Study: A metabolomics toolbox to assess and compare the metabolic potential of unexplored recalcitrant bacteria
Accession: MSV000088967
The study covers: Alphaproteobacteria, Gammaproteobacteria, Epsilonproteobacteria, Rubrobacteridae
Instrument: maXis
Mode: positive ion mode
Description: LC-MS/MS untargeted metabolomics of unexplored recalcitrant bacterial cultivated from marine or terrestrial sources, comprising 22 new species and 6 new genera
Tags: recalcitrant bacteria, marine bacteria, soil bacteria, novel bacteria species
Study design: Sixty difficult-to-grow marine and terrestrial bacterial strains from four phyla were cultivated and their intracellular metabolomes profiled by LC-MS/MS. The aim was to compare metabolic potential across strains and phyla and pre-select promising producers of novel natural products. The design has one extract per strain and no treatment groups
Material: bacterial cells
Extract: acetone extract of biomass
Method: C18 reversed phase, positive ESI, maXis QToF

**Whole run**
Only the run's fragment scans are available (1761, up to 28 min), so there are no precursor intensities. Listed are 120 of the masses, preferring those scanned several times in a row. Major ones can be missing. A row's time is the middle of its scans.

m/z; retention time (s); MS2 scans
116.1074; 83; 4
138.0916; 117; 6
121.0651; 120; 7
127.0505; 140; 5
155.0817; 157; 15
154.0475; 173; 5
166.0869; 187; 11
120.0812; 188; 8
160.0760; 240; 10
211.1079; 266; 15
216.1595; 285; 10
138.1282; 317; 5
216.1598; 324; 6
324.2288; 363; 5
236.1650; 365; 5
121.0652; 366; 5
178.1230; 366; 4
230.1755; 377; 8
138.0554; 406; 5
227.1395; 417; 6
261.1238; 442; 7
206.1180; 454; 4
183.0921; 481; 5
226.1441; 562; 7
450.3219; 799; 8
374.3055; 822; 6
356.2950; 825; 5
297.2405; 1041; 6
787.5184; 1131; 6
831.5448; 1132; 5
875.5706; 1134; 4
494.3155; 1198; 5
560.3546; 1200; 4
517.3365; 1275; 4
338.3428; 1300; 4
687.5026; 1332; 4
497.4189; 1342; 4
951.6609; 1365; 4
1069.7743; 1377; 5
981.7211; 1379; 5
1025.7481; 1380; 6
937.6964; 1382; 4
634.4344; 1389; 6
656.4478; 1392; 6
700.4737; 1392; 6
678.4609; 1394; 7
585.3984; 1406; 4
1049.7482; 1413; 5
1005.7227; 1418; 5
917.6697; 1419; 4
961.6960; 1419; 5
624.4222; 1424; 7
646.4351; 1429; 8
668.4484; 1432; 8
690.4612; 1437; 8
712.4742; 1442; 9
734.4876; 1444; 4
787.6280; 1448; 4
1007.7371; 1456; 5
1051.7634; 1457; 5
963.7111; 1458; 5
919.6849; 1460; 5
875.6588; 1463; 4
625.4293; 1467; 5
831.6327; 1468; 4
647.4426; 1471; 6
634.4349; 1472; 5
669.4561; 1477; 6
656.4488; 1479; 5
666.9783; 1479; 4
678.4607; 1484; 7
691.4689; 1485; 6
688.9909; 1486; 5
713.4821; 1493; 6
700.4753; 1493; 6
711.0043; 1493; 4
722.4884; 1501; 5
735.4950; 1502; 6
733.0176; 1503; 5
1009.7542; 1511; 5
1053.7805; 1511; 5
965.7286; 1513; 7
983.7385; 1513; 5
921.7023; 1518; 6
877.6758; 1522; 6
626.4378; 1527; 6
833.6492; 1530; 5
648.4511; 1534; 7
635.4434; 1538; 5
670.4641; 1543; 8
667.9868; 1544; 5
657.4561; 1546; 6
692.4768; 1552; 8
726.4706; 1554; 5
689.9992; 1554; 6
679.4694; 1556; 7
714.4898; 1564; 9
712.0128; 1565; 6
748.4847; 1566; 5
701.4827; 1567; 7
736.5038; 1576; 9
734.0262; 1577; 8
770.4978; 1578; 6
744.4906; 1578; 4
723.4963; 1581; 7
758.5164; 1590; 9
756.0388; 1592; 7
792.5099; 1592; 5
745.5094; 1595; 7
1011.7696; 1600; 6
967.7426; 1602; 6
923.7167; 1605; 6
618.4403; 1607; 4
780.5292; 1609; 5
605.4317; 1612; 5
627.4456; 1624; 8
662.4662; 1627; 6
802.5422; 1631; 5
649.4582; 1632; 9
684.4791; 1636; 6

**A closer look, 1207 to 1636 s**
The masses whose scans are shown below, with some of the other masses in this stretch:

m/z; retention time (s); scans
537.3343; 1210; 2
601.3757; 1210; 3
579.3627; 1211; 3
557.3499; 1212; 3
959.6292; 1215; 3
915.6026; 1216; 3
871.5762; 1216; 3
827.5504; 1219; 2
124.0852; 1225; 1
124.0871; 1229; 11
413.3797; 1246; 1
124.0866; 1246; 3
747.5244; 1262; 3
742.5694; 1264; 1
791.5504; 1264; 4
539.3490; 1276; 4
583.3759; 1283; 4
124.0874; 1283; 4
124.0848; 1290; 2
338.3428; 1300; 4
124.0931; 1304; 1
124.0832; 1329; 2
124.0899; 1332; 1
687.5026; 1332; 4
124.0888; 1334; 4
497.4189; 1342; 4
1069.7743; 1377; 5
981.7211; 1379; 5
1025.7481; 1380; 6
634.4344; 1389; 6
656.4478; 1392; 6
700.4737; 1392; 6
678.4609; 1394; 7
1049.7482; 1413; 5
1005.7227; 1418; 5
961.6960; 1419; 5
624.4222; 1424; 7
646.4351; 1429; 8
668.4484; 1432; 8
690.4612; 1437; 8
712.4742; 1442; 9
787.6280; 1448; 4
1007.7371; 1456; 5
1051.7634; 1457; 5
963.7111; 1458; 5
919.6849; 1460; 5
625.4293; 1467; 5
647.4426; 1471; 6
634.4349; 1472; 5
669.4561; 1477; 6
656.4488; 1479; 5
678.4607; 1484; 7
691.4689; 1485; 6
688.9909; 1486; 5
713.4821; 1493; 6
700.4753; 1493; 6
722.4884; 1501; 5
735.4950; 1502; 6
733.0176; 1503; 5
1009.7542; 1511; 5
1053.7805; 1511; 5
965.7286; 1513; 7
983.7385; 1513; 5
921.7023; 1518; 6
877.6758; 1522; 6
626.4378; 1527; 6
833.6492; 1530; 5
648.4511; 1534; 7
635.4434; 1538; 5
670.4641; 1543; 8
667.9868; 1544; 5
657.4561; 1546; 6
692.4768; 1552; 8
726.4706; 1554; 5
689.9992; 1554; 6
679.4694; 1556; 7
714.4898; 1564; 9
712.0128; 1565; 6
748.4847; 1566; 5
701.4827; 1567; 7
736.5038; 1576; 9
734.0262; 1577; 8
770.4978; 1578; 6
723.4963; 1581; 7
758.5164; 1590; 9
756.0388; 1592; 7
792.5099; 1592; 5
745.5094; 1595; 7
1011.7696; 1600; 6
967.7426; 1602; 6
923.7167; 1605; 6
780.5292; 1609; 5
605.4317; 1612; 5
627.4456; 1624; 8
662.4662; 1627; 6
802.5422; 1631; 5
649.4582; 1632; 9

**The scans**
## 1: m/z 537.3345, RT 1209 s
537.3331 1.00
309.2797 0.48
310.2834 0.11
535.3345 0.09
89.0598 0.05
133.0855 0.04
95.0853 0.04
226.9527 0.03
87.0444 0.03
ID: Low-mass fragments fit 95.0853 C7H11+, 89.0598 C4H9O2+, 87.0444 C4H7O2+.

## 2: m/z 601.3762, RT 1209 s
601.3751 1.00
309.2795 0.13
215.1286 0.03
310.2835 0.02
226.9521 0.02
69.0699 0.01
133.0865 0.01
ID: Low-mass fragments fit 133.0865 C6H13O3+, 69.0699 C5H9+.

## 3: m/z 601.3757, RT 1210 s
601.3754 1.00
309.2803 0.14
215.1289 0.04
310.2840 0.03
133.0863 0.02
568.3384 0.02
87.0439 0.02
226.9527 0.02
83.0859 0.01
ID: Low-mass fragments fit 87.0439 C4H7O2+, 83.0859 C6H11+.

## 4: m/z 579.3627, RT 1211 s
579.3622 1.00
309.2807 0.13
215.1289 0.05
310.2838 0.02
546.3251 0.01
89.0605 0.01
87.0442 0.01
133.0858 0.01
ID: Low-mass fragments fit 89.0605 C4H9O2+, 87.0442 C4H7O2+.

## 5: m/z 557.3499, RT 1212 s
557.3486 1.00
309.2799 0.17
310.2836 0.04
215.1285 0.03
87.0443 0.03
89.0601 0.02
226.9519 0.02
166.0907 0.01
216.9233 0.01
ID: Low-mass fragments fit 89.0601 C4H9O2+, 87.0443 C4H7O2+.

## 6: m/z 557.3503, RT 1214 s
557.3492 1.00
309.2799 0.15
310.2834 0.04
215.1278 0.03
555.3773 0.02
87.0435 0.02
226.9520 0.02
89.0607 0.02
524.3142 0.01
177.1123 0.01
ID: Low-mass fragments fit 89.0607 C4H9O2+, 87.0435 C4H7O2+.

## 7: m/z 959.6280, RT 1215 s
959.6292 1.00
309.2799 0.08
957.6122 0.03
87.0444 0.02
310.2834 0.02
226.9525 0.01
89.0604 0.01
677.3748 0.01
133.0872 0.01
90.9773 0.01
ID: Low-mass fragments fit 133.0872 C6H13O3+, 89.0604 C4H9O2+, 87.0444 C4H7O2+.

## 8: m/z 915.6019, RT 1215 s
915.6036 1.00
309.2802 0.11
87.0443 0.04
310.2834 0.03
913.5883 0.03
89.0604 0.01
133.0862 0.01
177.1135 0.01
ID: Low-mass fragments fit 89.0604 C4H9O2+, 87.0443 C4H7O2+.

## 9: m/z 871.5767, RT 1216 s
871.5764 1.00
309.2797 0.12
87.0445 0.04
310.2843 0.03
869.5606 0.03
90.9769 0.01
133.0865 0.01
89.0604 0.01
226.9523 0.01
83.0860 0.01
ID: Low-mass fragments fit 133.0865 C6H13O3+, 89.0604 C4H9O2+, 87.0445 C4H7O2+, 83.0860 C6H11+.

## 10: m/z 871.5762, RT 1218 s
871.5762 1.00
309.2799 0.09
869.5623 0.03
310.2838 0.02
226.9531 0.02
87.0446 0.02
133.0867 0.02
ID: Low-mass fragments fit 133.0867 C6H13O3+, 87.0446 C4H7O2+.

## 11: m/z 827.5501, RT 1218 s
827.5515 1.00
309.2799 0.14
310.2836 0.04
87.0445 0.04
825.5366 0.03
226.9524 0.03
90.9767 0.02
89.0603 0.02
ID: Low-mass fragments fit 89.0603 C4H9O2+, 87.0445 C4H7O2+.

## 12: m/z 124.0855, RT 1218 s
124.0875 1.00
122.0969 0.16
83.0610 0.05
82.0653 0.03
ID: Best ion formula, uncertain: C6H10N3+.

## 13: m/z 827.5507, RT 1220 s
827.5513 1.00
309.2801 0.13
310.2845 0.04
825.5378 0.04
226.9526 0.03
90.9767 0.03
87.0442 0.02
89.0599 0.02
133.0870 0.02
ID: Low-mass fragments fit 133.0870 C6H13O3+, 89.0599 C4H9O2+, 87.0442 C4H7O2+.

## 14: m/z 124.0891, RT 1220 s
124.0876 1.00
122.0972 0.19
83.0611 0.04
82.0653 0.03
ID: Best ion formula, uncertain: C6H10N3+.

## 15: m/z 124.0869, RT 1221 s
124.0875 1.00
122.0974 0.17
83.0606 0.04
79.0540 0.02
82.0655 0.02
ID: Ion C6H10N3+, likely [M+H]+ of C6H9N3; structure open.

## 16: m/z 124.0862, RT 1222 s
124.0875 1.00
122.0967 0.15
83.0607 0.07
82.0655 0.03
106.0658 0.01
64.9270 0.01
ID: Best ion formula, uncertain: C6H10N3+.

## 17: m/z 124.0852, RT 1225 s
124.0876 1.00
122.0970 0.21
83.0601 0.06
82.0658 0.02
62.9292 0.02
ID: Ion C6H10N3+, likely [M+H]+ of C6H9N3; structure open.

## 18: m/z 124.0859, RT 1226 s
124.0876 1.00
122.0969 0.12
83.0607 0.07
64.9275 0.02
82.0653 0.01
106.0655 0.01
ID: Low-mass fragments fit 83.0607 C4H7N2+, 82.0653 C5H8N+.

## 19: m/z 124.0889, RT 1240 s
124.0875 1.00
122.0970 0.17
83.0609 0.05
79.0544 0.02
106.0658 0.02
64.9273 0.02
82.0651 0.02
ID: Low-mass fragments fit 83.0609 C4H7N2+, 79.0544 C6H7+.

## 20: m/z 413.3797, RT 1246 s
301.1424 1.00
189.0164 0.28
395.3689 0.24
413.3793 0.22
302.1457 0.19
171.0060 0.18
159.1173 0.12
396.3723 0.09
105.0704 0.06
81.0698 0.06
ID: Mass differences fit H2O to 395.3689. Low-mass fragments fit 159.1173 C12H15+, 105.0704 C8H9+, 81.0698 C6H9+.

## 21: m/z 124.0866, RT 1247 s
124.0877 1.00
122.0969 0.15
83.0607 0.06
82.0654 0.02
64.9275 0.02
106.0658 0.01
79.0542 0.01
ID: Best ion formula, uncertain: C6H10N3+.

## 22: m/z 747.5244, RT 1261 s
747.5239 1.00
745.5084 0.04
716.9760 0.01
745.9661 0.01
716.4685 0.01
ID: Ion formula C38H76NaO12+; adduct and structure open. Another ion of the same compound would help confirm this.

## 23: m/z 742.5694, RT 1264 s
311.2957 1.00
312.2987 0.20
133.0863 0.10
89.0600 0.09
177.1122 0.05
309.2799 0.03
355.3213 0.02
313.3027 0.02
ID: Tentatively CCCCCCCCCCCCCCCCCC(=O)OCCOCCOCCOCCOCCOCCOCCOCCOCCOCCO or a related isomer (C38H76O12, [M+NH4]+). Confidence 0.69.
Assigned peaks:
- 311.2957 C20H39O2+
- 177.1122 C8H17O4+
- 133.0863 C6H13O3+
- 89.0600 C4H9O2+

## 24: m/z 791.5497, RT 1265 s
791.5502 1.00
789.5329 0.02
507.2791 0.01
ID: Ion formula C40H80NaO13+; adduct and structure open. Another ion of the same compound would help confirm this.

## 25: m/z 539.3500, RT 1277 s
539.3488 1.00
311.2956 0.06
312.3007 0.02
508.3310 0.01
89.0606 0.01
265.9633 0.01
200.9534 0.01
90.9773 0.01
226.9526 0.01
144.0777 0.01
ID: Low-mass fragments fit 89.0606 C4H9O2+.

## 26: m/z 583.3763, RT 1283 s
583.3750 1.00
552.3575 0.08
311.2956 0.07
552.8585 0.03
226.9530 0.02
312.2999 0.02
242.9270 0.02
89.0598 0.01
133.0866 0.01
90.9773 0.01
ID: Low-mass fragments fit 133.0866 C6H13O3+, 89.0598 C4H9O2+.

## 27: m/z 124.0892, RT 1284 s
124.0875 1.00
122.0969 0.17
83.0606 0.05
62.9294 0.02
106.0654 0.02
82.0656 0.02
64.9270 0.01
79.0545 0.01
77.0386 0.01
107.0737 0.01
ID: Low-mass fragments fit 83.0606 C4H7N2+, 82.0656 C5H8N+, 79.0545 C6H7+.

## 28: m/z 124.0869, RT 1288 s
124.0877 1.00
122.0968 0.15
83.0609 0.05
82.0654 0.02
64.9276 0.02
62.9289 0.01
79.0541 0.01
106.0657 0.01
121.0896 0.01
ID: Best ion formula, uncertain: C6H10N3+.

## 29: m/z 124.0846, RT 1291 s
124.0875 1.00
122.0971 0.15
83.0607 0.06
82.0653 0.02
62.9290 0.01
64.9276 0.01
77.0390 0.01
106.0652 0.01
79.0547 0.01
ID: No confident match or formula.

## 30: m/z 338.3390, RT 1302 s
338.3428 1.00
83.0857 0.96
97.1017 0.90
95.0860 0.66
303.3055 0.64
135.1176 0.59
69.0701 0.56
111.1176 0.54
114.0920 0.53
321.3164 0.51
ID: Low-mass fragments fit 135.1176 C10H15+, 114.0920 C6H12NO+, 111.1176 C8H15+, 97.1017 C7H13+, 95.0860 C7H11+, 83.0857 C6H11+, 69.0701 C5H9+.

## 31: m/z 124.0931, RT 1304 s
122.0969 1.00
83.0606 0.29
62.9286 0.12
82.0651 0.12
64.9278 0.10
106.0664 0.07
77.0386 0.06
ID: Unassigned.

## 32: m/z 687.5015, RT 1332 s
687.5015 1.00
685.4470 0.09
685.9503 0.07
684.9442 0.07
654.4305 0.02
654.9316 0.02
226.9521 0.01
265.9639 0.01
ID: Likely inorganic or metal-containing ion. Confidence 0.80.

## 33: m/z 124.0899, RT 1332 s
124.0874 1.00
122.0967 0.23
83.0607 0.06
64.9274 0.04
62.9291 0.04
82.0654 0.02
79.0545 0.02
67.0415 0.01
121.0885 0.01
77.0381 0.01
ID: Low-mass fragments fit 79.0545 C6H7+.

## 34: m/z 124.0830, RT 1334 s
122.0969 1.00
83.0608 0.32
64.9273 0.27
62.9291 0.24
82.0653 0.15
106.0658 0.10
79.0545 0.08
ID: Not annotated.

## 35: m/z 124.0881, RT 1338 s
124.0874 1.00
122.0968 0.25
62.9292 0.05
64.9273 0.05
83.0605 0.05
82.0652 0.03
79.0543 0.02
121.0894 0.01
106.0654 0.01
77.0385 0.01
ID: Best ion formula, uncertain: C6H10N3+.

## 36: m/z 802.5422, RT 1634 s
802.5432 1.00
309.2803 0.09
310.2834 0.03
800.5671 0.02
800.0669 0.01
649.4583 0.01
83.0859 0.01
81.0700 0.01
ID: Low-mass fragments fit 83.0859 C6H11+, 81.0700 C6H9+.

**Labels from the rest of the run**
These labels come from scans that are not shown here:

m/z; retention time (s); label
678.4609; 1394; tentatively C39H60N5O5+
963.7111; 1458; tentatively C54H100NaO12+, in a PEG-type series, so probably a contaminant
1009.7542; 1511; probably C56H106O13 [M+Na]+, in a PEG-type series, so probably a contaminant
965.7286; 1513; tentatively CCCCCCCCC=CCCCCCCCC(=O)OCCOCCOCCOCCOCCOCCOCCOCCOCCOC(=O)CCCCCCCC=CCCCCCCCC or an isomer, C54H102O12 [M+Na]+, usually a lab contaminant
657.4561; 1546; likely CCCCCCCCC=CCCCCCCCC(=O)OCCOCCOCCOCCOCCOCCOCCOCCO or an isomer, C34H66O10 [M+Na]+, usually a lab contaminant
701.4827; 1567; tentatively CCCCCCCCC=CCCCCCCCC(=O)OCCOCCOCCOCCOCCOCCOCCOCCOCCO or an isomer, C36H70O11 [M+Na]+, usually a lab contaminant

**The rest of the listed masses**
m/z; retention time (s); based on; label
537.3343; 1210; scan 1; unknown
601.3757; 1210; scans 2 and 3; unknown
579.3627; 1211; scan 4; unknown
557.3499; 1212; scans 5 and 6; unknown
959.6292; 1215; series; probably a PEG-type polymer or detergent, in a series 44.026 Da apart in neutral mass
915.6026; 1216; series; probably a PEG-type polymer or detergent, in a series 44.026 Da apart in neutral mass
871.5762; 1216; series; probably a PEG-type polymer or detergent, in a series 44.026 Da apart in neutral mass
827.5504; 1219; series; probably a PEG-type polymer or detergent, in a series 44.026 Da apart in neutral mass
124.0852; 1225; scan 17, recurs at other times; probably C6H9N3 [M+H]+ (perhaps background, or a peak's tail)
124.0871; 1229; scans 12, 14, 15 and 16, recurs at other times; probably C6H9N3 [M+H]+ (perhaps background, or a peak's tail)
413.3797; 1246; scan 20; unknown
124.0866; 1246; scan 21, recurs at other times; tentatively C6H10N3+ (perhaps background, or a peak's tail)
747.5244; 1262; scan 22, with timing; probably [M+Na]+ of the molecule that gives 742.5694 (C38H76O12), usually a lab contaminant
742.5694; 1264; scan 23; tentatively CCCCCCCCCCCCCCCCCC(=O)OCCOCCOCCOCCOCCOCCOCCOCCOCCOCCO or an isomer, C38H76O12 [M+NH4]+, usually a lab contaminant
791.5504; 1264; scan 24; probably C40H80NaO13+
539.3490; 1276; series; probably a PEG-type polymer or detergent, in a series 44.026 Da apart in neutral mass
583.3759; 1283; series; probably a PEG-type polymer or detergent, in a series 44.026 Da apart in neutral mass
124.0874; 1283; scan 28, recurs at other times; tentatively C6H10N3+ (perhaps background, or a peak's tail)
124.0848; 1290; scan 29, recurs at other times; unknown (perhaps background, or a peak's tail)
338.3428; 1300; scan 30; unknown
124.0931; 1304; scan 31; unknown
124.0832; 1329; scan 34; unknown
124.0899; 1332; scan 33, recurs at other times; unknown (perhaps background, or a peak's tail)
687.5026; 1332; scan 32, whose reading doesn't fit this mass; probably a PEG-type polymer or detergent, in a series 44.026 Da apart in neutral mass
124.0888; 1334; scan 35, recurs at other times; tentatively C6H10N3+ (perhaps background, or a peak's tail)
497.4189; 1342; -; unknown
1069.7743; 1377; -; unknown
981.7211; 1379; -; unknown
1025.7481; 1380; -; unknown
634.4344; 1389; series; probably a PEG-type polymer or detergent, in a series 44.026 Da apart in neutral mass
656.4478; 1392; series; probably a PEG-type polymer or detergent, in a series 44.026 Da apart in neutral mass
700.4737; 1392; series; probably a PEG-type polymer or detergent, in a series 44.026 Da apart in neutral mass
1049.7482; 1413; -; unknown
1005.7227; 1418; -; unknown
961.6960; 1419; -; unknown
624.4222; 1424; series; probably a PEG-type polymer or detergent, in a series 44.026 Da apart in neutral mass
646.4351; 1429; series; probably a PEG-type polymer or detergent, in a series 44.026 Da apart in neutral mass
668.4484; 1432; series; probably a PEG-type polymer or detergent, in a series 44.026 Da apart in neutral mass
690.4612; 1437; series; probably a PEG-type polymer or detergent, in a series 44.026 Da apart in neutral mass
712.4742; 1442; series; probably a PEG-type polymer or detergent, in a series 44.026 Da apart in neutral mass
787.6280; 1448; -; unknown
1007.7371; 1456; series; probably a PEG-type polymer or detergent, in a series 44.026 Da apart in neutral mass
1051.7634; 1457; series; probably a PEG-type polymer or detergent, in a series 44.026 Da apart in neutral mass
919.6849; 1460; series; probably a PEG-type polymer or detergent, in a series 44.026 Da apart in neutral mass
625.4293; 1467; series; probably a PEG-type polymer or detergent, in a series 44.026 Da apart in neutral mass
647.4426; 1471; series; probably a PEG-type polymer or detergent, in a series 44.026 Da apart in neutral mass
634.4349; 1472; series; probably a PEG-type polymer or detergent, in a series 44.026 Da apart in neutral mass
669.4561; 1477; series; probably a PEG-type polymer or detergent, in a series 44.026 Da apart in neutral mass
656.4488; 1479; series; probably a PEG-type polymer or detergent, in a series 44.026 Da apart in neutral mass
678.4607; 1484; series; probably a PEG-type polymer or detergent, in a series 44.026 Da apart in neutral mass
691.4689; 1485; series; probably a PEG-type polymer or detergent, in a series 44.026 Da apart in neutral mass
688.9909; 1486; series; probably a PEG-type polymer or detergent, in a series 44.026 Da apart in neutral mass
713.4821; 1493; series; probably a PEG-type polymer or detergent, in a series 44.026 Da apart in neutral mass
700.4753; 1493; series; probably a PEG-type polymer or detergent, in a series 44.026 Da apart in neutral mass
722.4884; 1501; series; probably a PEG-type polymer or detergent, in a series 44.026 Da apart in neutral mass
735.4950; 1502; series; probably a PEG-type polymer or detergent, in a series 44.026 Da apart in neutral mass
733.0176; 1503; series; probably a PEG-type polymer or detergent, in a series 44.026 Da apart in neutral mass
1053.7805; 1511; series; probably a PEG-type polymer or detergent, in a series 44.026 Da apart in neutral mass
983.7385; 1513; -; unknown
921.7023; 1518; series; probably a PEG-type polymer or detergent, in a series 44.026 Da apart in neutral mass
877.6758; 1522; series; probably a PEG-type polymer or detergent, in a series 44.026 Da apart in neutral mass
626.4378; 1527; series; probably a PEG-type polymer or detergent, in a series 44.026 Da apart in neutral mass
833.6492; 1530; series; probably a PEG-type polymer or detergent, in a series 44.026 Da apart in neutral mass
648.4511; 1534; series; probably a PEG-type polymer or detergent, in a series 44.026 Da apart in neutral mass
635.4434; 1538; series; probably a PEG-type polymer or detergent, in a series 44.026 Da apart in neutral mass
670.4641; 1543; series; probably a PEG-type polymer or detergent, in a series 44.026 Da apart in neutral mass
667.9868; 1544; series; probably a PEG-type polymer or detergent, in a series 44.026 Da apart in neutral mass
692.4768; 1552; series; probably a PEG-type polymer or detergent, in a series 44.026 Da apart in neutral mass
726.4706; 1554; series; probably a PEG-type polymer or detergent, in a series 44.026 Da apart in neutral mass
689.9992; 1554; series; probably a PEG-type polymer or detergent, in a series 44.026 Da apart in neutral mass
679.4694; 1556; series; probably a PEG-type polymer or detergent, in a series 44.026 Da apart in neutral mass
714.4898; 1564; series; probably a PEG-type polymer or detergent, in a series 44.026 Da apart in neutral mass
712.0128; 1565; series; probably a PEG-type polymer or detergent, in a series 44.026 Da apart in neutral mass
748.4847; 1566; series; probably a PEG-type polymer or detergent, in a series 44.026 Da apart in neutral mass
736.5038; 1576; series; probably a PEG-type polymer or detergent, in a series 44.026 Da apart in neutral mass
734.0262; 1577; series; probably a PEG-type polymer or detergent, in a series 44.026 Da apart in neutral mass
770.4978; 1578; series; probably a PEG-type polymer or detergent, in a series 44.026 Da apart in neutral mass
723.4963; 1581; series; probably a PEG-type polymer or detergent, in a series 44.026 Da apart in neutral mass
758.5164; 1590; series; probably a PEG-type polymer or detergent, in a series 44.026 Da apart in neutral mass
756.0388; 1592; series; probably a PEG-type polymer or detergent, in a series 44.026 Da apart in neutral mass
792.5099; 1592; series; probably a PEG-type polymer or detergent, in a series 44.026 Da apart in neutral mass
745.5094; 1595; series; probably a PEG-type polymer or detergent, in a series 44.026 Da apart in neutral mass
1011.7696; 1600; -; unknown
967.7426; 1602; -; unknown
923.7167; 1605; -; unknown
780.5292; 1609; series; probably a PEG-type polymer or detergent, in a series 44.026 Da apart in neutral mass
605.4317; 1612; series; probably a PEG-type polymer or detergent, in a series 44.026 Da apart in neutral mass
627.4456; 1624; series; probably a PEG-type polymer or detergent, in a series 44.026 Da apart in neutral mass
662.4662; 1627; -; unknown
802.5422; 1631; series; probably a PEG-type polymer or detergent, in a series 44.026 Da apart in neutral mass
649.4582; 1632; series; probably a PEG-type polymer or detergent, in a series 44.026 Da apart in neutral mass

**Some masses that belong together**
- At 1264 s, 2 masses probably come from one molecule, tentatively CCCCCCCCCCCCCCCCCC(=O)OCCOCCOCCOCCOCCOCCOCCOCCOCCOCCO or an isomer (C38H76O12), usually a lab contaminant: 742.5694 [M+NH4]+ and 747.5244 [M+Na]+.